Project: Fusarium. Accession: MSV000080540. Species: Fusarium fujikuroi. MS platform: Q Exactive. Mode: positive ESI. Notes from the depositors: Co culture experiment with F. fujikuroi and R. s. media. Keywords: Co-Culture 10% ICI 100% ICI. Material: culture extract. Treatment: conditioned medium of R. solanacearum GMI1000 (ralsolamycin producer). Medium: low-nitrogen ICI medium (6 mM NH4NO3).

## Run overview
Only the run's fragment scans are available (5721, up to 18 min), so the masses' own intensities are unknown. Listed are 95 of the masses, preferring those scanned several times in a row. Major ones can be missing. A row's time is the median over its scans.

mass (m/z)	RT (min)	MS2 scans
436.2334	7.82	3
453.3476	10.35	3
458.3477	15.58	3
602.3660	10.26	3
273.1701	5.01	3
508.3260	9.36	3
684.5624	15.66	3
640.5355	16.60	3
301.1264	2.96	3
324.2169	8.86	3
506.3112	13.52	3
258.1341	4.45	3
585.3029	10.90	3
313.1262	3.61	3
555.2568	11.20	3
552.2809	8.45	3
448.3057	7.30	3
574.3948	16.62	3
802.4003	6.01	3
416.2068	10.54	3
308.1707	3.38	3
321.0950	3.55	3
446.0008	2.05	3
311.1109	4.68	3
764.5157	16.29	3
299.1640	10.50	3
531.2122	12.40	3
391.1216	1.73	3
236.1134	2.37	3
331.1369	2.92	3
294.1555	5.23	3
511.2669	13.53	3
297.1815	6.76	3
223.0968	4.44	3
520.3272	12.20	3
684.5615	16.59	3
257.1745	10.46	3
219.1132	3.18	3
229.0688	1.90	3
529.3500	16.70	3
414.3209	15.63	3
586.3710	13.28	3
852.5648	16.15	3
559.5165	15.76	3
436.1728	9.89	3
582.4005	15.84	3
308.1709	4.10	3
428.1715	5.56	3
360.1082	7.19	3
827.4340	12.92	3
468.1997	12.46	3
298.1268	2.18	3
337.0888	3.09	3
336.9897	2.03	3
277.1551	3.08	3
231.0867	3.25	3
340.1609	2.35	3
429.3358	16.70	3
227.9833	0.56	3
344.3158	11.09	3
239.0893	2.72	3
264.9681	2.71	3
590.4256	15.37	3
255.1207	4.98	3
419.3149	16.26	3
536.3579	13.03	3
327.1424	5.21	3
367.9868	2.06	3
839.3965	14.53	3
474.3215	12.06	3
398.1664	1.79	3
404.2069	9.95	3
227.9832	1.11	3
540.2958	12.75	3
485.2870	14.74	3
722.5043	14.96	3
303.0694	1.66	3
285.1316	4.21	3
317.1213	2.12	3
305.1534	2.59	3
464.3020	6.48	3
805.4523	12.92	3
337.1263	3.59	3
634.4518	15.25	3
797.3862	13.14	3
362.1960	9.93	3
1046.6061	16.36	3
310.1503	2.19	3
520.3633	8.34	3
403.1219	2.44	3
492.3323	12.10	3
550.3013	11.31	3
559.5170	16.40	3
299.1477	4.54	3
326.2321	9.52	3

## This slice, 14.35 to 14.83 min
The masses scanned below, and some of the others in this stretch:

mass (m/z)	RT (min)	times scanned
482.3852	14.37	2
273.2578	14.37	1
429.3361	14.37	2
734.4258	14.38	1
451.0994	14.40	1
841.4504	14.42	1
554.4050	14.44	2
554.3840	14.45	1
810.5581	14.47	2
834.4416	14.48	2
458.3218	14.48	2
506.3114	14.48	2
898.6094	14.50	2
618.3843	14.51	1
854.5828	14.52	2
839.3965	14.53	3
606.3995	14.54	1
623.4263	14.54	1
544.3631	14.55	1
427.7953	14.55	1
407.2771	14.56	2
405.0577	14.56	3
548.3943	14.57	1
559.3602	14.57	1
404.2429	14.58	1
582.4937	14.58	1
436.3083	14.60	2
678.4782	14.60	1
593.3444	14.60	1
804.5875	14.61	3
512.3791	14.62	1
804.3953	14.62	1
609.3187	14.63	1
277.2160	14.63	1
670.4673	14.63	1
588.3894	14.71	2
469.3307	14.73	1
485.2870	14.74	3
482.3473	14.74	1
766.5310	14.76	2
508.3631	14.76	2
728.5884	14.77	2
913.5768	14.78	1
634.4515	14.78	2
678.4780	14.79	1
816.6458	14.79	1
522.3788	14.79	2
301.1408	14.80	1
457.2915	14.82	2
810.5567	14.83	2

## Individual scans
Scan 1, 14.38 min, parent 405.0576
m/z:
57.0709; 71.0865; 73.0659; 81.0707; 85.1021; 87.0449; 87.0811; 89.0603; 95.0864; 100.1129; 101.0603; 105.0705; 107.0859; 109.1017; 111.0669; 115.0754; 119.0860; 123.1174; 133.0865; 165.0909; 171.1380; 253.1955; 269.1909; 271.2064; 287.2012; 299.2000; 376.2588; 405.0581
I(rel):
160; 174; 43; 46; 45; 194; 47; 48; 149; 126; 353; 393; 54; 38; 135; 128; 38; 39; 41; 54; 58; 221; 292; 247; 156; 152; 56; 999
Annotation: Fragments with one fitting formula: 133.0865 C6H13O3+, 123.1174 C9H15+, 119.0860 C9H11+, 111.0669 C4H7N4+, 109.1017 C8H13+, 107.0859 C8H11+, 105.0705 C8H9+, 101.0603 C5H9O2+, 100.1129 C6H14N+, 95.0864 C7H11+, 89.0603 C4H9O2+, 87.0811 C5H11O+, 87.0449 C4H7O2+, 85.1021 C6H13+, 81.0707 C6H9+, 71.0865 C5H11+.

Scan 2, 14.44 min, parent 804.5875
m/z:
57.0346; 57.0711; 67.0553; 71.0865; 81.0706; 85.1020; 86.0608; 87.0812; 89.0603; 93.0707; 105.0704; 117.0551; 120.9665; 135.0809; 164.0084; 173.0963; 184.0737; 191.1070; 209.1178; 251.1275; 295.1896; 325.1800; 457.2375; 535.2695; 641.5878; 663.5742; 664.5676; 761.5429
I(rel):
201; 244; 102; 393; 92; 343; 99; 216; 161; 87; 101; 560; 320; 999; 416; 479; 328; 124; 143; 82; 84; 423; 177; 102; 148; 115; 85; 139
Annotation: Tentative composition C45H84NNaO7P+. Another ion of the same compound would help confirm this. Confidence 0.76.
Peak formulas, by exact mass:
  m/z 57.0346 C3H5O+
  m/z 67.0553 C5H7+
  m/z 71.0865 C5H11+
  m/z 81.0706 C6H9+
  m/z 85.1020 C6H13+
  m/z 86.0608 C4H8NO+
  m/z 87.0812 C5H11O+
  m/z 93.0707 C7H9+
  m/z 105.0704 C8H9+
  m/z 117.0551 C5H9O3+
  m/z 135.0809 C9H11O+
  m/z 164.0084 C2H8NNaO4P+
  m/z 173.0963 C12H13O+
  m/z 191.1070 C12H15O2+
  m/z 209.1178 C12H17O3+
  m/z 251.1275 C14H19O4+
  m/z 295.1896 C15H28NaO4+
  m/z 457.2375 C23H38O7P+

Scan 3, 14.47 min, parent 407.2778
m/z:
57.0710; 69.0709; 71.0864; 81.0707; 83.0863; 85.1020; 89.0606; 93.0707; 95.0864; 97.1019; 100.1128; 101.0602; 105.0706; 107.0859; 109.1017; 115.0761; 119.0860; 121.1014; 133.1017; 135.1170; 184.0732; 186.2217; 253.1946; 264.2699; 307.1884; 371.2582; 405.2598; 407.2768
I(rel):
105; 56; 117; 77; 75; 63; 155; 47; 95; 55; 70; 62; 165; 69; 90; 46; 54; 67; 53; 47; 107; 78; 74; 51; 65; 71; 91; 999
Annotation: Precursor loses 2 H2O to 371.2582. Fragments with one fitting formula: 135.1170 C10H15+, 133.1017 C10H13+, 121.1014 C9H13+, 119.0860 C9H11+, 115.0761 C6H11O2+, 109.1017 C8H13+, 107.0859 C8H11+, 105.0706 C8H9+, 101.0602 C5H9O2+, 100.1128 C6H14N+, 97.1019 C7H13+, 95.0864 C7H11+, 93.0707 C7H9+, 89.0606 C4H9O2+, 85.1020 C6H13+, 83.0863 C6H11+, 81.0707 C6H9+, 71.0864 C5H11+, 69.0709 C5H9+. Often a marker: 89.0606 (polyethylene glycol unit); isomers are possible.

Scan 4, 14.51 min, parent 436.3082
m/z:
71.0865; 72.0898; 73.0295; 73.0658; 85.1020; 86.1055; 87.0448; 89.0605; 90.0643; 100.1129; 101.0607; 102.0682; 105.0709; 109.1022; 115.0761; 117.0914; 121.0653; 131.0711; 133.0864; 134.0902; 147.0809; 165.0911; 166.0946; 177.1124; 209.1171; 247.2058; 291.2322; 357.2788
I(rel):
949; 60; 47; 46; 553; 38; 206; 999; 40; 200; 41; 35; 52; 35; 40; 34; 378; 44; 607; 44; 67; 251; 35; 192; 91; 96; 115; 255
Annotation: Tentative formulas, best first: C22H46NO5S+ 0.42. Fragments with one fitting formula: 133.0864 C6H13O3+, 121.0653 C8H9O+, 105.0709 C8H9+, 100.1129 C6H14N+, 89.0605 C4H9O2+, 87.0448 C4H7O2+, 85.1020 C6H13+, 71.0865 C5H11+. Often a marker: 133.0864 (polyethylene glycol unit), 89.0605 (polyethylene glycol unit); isomers are possible.

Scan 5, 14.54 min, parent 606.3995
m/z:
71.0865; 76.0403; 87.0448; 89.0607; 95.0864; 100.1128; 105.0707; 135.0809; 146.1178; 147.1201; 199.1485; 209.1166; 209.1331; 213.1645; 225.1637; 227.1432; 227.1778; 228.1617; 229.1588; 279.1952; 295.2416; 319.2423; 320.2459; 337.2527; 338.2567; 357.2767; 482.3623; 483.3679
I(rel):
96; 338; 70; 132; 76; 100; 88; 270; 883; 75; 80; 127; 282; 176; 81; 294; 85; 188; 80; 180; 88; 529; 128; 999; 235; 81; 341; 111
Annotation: Tentative composition C34H56NO8+. Confidence 0.82.
Peak formulas, by exact mass:
  m/z 71.0865 C5H11+
  m/z 76.0403 C2H6NO2+
  m/z 87.0448 C4H7O2+
  m/z 95.0864 C7H11+
  m/z 100.1128 C6H14N+
  m/z 105.0707 C8H9+
  m/z 135.0809 C9H11O+
  m/z 146.1178 C7H16NO2+
  m/z 199.1485 C15H19+
  m/z 209.1331 C16H17+
  m/z 213.1645 C16H21+
  m/z 225.1637 C17H21+
  m/z 227.1432 C16H19O+
  m/z 229.1588 C16H21O+
  m/z 279.1952 C17H27O3+
  m/z 295.2416 C22H31+
  m/z 319.2423 C24H31+
  m/z 337.2527 C24H33O+
  m/z 482.3623 C31H48NO3+

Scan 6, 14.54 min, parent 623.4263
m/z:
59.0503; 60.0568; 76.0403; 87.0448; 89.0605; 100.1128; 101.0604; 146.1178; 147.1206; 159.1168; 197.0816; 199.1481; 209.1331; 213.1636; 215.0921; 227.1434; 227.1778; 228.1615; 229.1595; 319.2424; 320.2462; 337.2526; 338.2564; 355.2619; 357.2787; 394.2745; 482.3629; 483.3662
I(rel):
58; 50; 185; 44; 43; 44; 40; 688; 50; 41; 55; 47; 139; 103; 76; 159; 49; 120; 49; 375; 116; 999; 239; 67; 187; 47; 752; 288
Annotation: Tentative composition C34H59N2O8+. Confidence 0.82. Likely class: Steroids and steroid derivatives.
Peak formulas, by exact mass:
  m/z 59.0503 C3H7O+
  m/z 76.0403 C2H6NO2+
  m/z 87.0448 C4H7O2+
  m/z 100.1128 C6H14N+
  m/z 101.0604 C5H9O2+
  m/z 146.1178 C7H16NO2+
  m/z 159.1168 C12H15+
  m/z 197.0816 C10H13O4+
  m/z 199.1481 C15H19+
  m/z 209.1331 C16H17+
  m/z 213.1636 C16H21+
  m/z 215.0921 C10H15O5+
  m/z 227.1434 C16H19O+
  m/z 229.1595 C16H21O+
  m/z 319.2424 C24H31+
  m/z 337.2526 C24H33O+
  m/z 355.2619 C19H35N2O4+
  m/z 357.2787 C24H37O2+
  m/z 482.3629 C31H48NO3+

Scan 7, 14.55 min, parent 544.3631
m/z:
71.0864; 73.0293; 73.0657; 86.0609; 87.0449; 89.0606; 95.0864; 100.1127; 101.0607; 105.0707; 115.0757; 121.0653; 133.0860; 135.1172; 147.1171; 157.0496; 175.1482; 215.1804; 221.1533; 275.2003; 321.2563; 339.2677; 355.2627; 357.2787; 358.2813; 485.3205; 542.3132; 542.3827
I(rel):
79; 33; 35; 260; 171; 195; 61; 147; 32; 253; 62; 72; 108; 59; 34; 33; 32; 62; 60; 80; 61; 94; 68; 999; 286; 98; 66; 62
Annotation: Fragments with one fitting formula: 135.1172 C10H15+, 121.0653 C8H9O+, 115.0757 C6H11O2+, 105.0707 C8H9+, 100.1127 C6H14N+, 95.0864 C7H11+, 89.0606 C4H9O2+, 87.0449 C4H7O2+, 86.0609 C4H8NO+, 71.0864 C5H11+. Often a marker: 89.0606 (polyethylene glycol unit); isomers are possible.

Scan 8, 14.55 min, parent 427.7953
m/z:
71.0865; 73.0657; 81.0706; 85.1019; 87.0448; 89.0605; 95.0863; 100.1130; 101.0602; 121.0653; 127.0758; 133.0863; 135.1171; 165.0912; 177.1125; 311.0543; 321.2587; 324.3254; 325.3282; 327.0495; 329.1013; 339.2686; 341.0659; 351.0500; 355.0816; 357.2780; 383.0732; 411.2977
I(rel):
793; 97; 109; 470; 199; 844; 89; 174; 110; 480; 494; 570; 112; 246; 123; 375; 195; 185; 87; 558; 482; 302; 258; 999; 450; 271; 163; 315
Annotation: Fragments with one fitting formula: 135.1171 C10H15+, 133.0863 C6H13O3+, 127.0758 C7H11O2+, 121.0653 C8H9O+, 101.0602 C5H9O2+, 100.1130 C6H14N+, 95.0863 C7H11+, 89.0605 C4H9O2+, 87.0448 C4H7O2+, 85.1019 C6H13+, 81.0706 C6H9+, 73.0657 C4H9O+, 71.0865 C5H11+. Often a marker: 133.0863 (polyethylene glycol unit), 89.0605 (polyethylene glycol unit); isomers are possible.

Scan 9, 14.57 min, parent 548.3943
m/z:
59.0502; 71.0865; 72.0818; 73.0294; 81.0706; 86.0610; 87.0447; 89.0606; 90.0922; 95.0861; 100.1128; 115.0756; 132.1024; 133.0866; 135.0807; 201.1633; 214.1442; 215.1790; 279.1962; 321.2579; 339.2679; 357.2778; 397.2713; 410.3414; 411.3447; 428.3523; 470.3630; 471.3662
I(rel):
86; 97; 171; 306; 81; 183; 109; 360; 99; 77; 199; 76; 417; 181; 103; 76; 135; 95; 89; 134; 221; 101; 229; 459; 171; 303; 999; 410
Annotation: Tentative composition C32H54NO6+. Confidence 0.60.
Peak formulas, by exact mass:
  m/z 59.0502 C3H7O+
  m/z 71.0865 C5H11+
  m/z 72.0818 C4H10N+
  m/z 73.0294 C3H5O2+
  m/z 81.0706 C6H9+
  m/z 86.0610 C4H8NO+
  m/z 87.0447 C4H7O2+
  m/z 90.0922 C4H12NO+
  m/z 95.0861 C7H11+
  m/z 100.1128 C6H14N+
  m/z 115.0756 C6H11O2+
  m/z 132.1024 C6H14NO2+
  m/z 135.0807 C9H11O+
  m/z 214.1442 C11H20NO3+
  m/z 215.1790 C16H23+
  m/z 279.1962 C17H27O3+
  m/z 339.2679 C24H35O+
  m/z 410.3414 C28H44NO+
  m/z 428.3523 C28H46NO2+
  m/z 470.3630 C30H48NO3+ (loss of C2H6O3)

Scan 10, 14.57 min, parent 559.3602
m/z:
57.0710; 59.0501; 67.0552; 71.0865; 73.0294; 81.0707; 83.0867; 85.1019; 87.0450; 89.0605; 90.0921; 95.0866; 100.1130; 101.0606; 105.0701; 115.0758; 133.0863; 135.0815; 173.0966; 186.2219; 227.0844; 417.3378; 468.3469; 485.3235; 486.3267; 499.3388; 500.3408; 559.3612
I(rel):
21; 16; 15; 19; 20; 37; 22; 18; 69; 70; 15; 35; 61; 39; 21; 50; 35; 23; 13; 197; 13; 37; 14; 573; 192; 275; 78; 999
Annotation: Tentative composition C31H52NaO7+. Confidence 0.60.
Peak formulas, by exact mass:
  m/z 81.0707 C6H9+
  m/z 87.0450 C4H7O2+
  m/z 95.0866 C7H11+
  m/z 101.0606 C5H9O2+
  m/z 115.0758 C6H11O2+
  m/z 417.3378 C27H45O3+
  m/z 485.3235 C28H46NaO5+ (loss of C3H6O2)
  m/z 499.3388 C29H48NaO5+ (loss of C2H4O2)
  m/z 559.3612 C31H52NaO7+ (precursor)

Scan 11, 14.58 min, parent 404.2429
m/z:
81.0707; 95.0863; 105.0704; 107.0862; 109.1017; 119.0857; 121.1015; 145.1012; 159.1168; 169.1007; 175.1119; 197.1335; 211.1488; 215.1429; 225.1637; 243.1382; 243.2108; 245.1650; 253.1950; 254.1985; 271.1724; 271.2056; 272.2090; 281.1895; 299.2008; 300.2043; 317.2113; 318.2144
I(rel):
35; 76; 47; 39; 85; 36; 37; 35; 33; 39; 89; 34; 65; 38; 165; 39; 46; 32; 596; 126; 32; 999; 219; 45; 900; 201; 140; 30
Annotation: Tentative composition C23H34NO5+. Confidence 0.65.
Peak formulas, by exact mass:
  m/z 95.0863 C7H11+
  m/z 105.0704 C8H9+
  m/z 109.1017 C8H13+
  m/z 175.1119 C12H15O+
  m/z 211.1488 C16H19+
  m/z 225.1637 C17H21+
  m/z 243.2108 C18H27+
  m/z 253.1950 C19H25+
  m/z 271.2056 C19H27O+
  m/z 281.1895 C20H25O+
  m/z 299.2008 C20H27O2+
  m/z 317.2113 C20H29O3+ (loss of C3H5NO2)

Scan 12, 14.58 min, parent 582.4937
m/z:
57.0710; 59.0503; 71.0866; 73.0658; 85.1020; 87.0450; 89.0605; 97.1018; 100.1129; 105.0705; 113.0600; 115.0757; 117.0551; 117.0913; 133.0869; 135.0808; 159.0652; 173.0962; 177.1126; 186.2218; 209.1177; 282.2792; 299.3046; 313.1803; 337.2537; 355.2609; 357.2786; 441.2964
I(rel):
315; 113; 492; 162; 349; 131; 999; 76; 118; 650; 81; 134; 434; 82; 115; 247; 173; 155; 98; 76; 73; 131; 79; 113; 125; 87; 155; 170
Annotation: Tentatively CCCCCCCCCCCCCCCCCOCCOCCOCCOCCOCCOCCOCCO or a related isomer (C31H64O8, [M+NH4]+). Confidence 0.51. Likely class: Organooxygen compounds.
Peak formulas, by exact mass:
  m/z 57.0710 C4H9+
  m/z 71.0866 C5H11+
  m/z 73.0658 C4H9O+
  m/z 85.1020 C6H13+
  m/z 87.0450 C4H7O2+
  m/z 97.1018 C7H13+
  m/z 105.0705 C8H9+
  m/z 113.0600 C6H9O2+
  m/z 115.0757 C6H11O2+
  m/z 117.0551 C5H9O3+
  m/z 117.0913 C6H13O2+
  m/z 135.0808 C9H11O+
  m/z 159.0652 C7H11O4+
  m/z 173.0962 C12H13O+
  m/z 186.2218 C12H28N+
  m/z 209.1177 C12H17O3+
  m/z 282.2792 C18H36NO+
Possible structures for C31H64O8 [M+NH4]+ (probability):
  CCCCCCCCCCCCCCCCCOCCOCCOCCOCCOCCOCCOCCO, p=24%
  CCCCCCCCCCCCCCCOCC(C)OCC(C)OCCOCCOCCOCCOCCO, p=4%
  CCCCCCCCCCCCCCOCC(C)OCC(C)OCC(C)OCCOCCOCCOCCO, p=4%
  none of these, p=68%

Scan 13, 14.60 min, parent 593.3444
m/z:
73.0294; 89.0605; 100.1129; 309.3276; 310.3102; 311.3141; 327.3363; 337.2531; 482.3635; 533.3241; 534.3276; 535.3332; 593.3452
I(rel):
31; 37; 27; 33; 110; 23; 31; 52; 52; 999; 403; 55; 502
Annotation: Likely formula C34H50O7 ([M+Na]+, ion C34H50NaO7+). Confidence 0.78.
Peak formulas, by exact mass:
  m/z 337.2531 C24H33O+
  m/z 533.3241 C32H46NaO5+ (loss of C2H4O2)
  m/z 593.3452 C34H50NaO7+ (precursor)

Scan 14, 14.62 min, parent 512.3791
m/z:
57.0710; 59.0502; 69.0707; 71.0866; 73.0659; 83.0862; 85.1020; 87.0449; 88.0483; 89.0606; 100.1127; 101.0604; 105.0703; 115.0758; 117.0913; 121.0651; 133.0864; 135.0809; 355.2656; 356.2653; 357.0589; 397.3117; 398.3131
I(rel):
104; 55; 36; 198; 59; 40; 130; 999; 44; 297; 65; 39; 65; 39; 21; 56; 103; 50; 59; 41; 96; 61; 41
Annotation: Tentative formulas, best first: C25H54NO9+ 0.29. Fragments with one fitting formula: 133.0864 C6H13O3+, 121.0651 C8H9O+, 105.0703 C8H9+, 100.1127 C6H14N+, 89.0606 C4H9O2+, 87.0449 C4H7O2+, 85.1020 C6H13+. Often a marker: 89.0606 (polyethylene glycol unit); isomers are possible.

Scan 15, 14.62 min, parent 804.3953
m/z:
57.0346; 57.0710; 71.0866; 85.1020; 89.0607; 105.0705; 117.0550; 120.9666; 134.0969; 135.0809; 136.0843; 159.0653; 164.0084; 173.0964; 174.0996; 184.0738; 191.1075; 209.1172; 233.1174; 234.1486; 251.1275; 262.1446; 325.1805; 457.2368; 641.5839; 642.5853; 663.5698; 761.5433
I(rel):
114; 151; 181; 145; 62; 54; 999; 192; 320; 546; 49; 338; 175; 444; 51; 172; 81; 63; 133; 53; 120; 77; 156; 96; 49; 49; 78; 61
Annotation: Fragments with one fitting formula: 135.0809 C9H11O+, 134.0969 C9H12N+, 117.0550 C5H9O3+, 105.0705 C8H9+, 89.0607 C4H9O2+, 85.1020 C6H13+.

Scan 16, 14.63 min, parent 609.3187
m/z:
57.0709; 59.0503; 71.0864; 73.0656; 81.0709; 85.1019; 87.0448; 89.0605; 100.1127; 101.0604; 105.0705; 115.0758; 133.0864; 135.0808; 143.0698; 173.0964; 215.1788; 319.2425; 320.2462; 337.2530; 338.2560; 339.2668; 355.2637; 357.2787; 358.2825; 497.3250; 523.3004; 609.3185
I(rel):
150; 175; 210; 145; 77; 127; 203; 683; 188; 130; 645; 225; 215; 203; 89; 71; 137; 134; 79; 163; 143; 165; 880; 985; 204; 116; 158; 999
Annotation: Comes out with scan 13, and the two masses fit one molecule, C34H50O7, as [M+Na]+ there and [M+K]+ here. That would make the ion C34H50KO7+.
Peak formulas, by exact mass:
  m/z 57.0709 C4H9+
  m/z 59.0503 C3H7O+
  m/z 71.0864 C5H11+
  m/z 73.0656 C4H9O+
  m/z 81.0709 C6H9+
  m/z 85.1019 C6H13+
  m/z 87.0448 C4H7O2+
  m/z 101.0604 C5H9O2+
  m/z 105.0705 C8H9+
  m/z 115.0758 C6H11O2+
  m/z 135.0808 C9H11O+
  m/z 143.0698 C7H11O3+
  m/z 173.0964 C12H13O+
  m/z 319.2425 C24H31+
  m/z 337.2530 C24H33O+
  m/z 339.2668 C19H40KO2+
  m/z 357.2787 C24H37O2+
  m/z 497.3250 C31H45O5+
  m/z 609.3185 C34H50KO7+ (precursor)

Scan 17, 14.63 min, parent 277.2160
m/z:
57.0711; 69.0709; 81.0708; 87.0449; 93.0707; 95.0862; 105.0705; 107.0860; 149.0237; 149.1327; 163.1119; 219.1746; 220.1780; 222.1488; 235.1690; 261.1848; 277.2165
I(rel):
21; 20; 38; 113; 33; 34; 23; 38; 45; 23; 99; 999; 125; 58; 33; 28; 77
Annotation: The ion is C18H29O2+. Confidence 1.00.
Peak formulas, by exact mass:
  m/z 87.0449 C4H7O2+
  m/z 163.1119 C11H15O+
  m/z 219.1746 C15H23O+ (loss of C3H6O)
  m/z 277.2165 C18H29O2+ (precursor)

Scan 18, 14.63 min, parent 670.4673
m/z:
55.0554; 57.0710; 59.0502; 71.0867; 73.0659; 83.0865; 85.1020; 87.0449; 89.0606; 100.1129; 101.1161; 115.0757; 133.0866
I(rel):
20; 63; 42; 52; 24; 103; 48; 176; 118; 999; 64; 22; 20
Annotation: Tentative formulas, best first: C40H64NO7+ 0.65. Top candidate: [M+H]+ of C40H63NO7. Assuming C40H64NO7+: assigned ions: 100.1129 C6H14N+, 87.0449 C4H7O2+, 85.1020 C6H13+, 83.0865 C6H11+, 71.0867 C5H11+, 59.0502 C3H7O+, 57.0710 C4H9+.

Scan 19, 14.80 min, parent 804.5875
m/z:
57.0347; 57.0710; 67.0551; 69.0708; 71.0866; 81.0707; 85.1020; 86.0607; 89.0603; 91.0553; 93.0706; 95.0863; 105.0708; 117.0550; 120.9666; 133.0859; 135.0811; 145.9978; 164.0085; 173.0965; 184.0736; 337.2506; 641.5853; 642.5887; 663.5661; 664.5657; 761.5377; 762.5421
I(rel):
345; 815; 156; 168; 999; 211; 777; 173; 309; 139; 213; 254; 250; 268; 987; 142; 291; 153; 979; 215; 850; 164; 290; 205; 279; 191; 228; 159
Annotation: Tentative composition C45H84NNaO7P+. Confidence 0.84. Likely class: Glycerophospholipids.
Peak formulas, by exact mass:
  m/z 57.0710 C4H9+
  m/z 67.0551 C5H7+
  m/z 69.0708 C5H9+
  m/z 71.0866 C5H11+
  m/z 81.0707 C6H9+
  m/z 85.1020 C6H13+
  m/z 86.0607 C4H8NO+
  m/z 91.0553 C7H7+
  m/z 93.0706 C7H9+
  m/z 95.0863 C7H11+
  m/z 105.0708 C8H9+
  m/z 117.0550 C5H9O3+
  m/z 135.0811 C9H11O+
  m/z 145.9978 C2H6NNaO3P+
  m/z 164.0085 C2H8NNaO4P+
  m/z 173.0965 C12H13O+
  m/z 761.5377 C42H77NNaO7P+•
  m/z 762.5421 C42H78NNaO7P+ (loss of C3H6)

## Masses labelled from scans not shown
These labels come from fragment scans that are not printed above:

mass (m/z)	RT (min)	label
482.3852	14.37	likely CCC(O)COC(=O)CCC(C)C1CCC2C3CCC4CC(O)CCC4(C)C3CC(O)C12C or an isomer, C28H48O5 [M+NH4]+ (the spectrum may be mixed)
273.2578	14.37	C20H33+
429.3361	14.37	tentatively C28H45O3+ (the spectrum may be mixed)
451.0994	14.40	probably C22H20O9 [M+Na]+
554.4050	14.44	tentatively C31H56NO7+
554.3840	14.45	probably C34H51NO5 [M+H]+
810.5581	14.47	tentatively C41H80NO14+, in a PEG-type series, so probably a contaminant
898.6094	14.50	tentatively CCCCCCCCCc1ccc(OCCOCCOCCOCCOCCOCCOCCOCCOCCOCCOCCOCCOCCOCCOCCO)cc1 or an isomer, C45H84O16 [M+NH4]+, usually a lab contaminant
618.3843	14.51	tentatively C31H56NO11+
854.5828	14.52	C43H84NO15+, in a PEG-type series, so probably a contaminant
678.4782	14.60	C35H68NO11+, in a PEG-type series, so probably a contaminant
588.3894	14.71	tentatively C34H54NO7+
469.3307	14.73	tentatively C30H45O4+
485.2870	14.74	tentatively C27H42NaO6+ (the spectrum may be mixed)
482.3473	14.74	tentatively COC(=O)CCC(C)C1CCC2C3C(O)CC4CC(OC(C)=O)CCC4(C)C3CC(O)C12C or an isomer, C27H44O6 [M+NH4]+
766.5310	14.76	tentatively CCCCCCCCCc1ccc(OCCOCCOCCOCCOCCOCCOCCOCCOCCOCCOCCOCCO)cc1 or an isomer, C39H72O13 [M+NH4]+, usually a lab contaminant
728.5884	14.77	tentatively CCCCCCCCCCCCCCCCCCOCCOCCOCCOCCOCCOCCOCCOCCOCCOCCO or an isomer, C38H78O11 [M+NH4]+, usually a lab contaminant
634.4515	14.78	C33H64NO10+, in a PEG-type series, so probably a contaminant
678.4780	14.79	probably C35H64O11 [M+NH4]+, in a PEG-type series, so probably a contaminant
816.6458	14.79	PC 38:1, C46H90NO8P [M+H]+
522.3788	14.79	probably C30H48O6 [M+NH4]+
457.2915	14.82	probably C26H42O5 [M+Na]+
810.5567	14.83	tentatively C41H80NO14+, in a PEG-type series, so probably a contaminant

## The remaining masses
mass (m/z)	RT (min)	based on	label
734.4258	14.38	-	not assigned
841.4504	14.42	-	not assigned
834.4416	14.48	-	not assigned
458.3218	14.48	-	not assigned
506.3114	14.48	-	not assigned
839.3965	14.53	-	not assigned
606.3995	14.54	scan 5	tentatively C34H56NO8+
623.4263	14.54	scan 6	tentatively C34H59N2O8+
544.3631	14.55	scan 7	not assigned
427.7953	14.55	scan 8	not assigned
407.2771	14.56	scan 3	not assigned
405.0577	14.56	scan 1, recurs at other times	not assigned (perhaps background, or a peak's tail)
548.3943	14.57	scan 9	tentatively C32H54NO6+
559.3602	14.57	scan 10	tentatively C31H52NaO7+
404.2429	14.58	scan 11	tentatively C23H34NO5+
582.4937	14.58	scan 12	tentatively CCCCCCCCCCCCCCCCCOCCOCCOCCOCCOCCOCCOCCO or an isomer, C31H64O8 [M+NH4]+, usually a lab contaminant
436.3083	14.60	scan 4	not assigned
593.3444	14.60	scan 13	probably C34H50O7 [M+Na]+
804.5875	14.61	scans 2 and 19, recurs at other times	tentatively C45H84NNaO7P+ (perhaps background, or a peak's tail)
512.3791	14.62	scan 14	not assigned
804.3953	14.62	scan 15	not assigned
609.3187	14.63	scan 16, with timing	probably [M+K]+ of the molecule that gives 593.3444 (C34H50O7)
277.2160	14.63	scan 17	C18H29O2+
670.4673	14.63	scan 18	not assigned
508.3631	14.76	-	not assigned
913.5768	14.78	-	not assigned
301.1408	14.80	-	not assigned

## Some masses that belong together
- At 14.60 min, 2 masses probably come from one molecule, C34H50O7: 593.3444 [M+Na]+ and 609.3187 [M+K]+.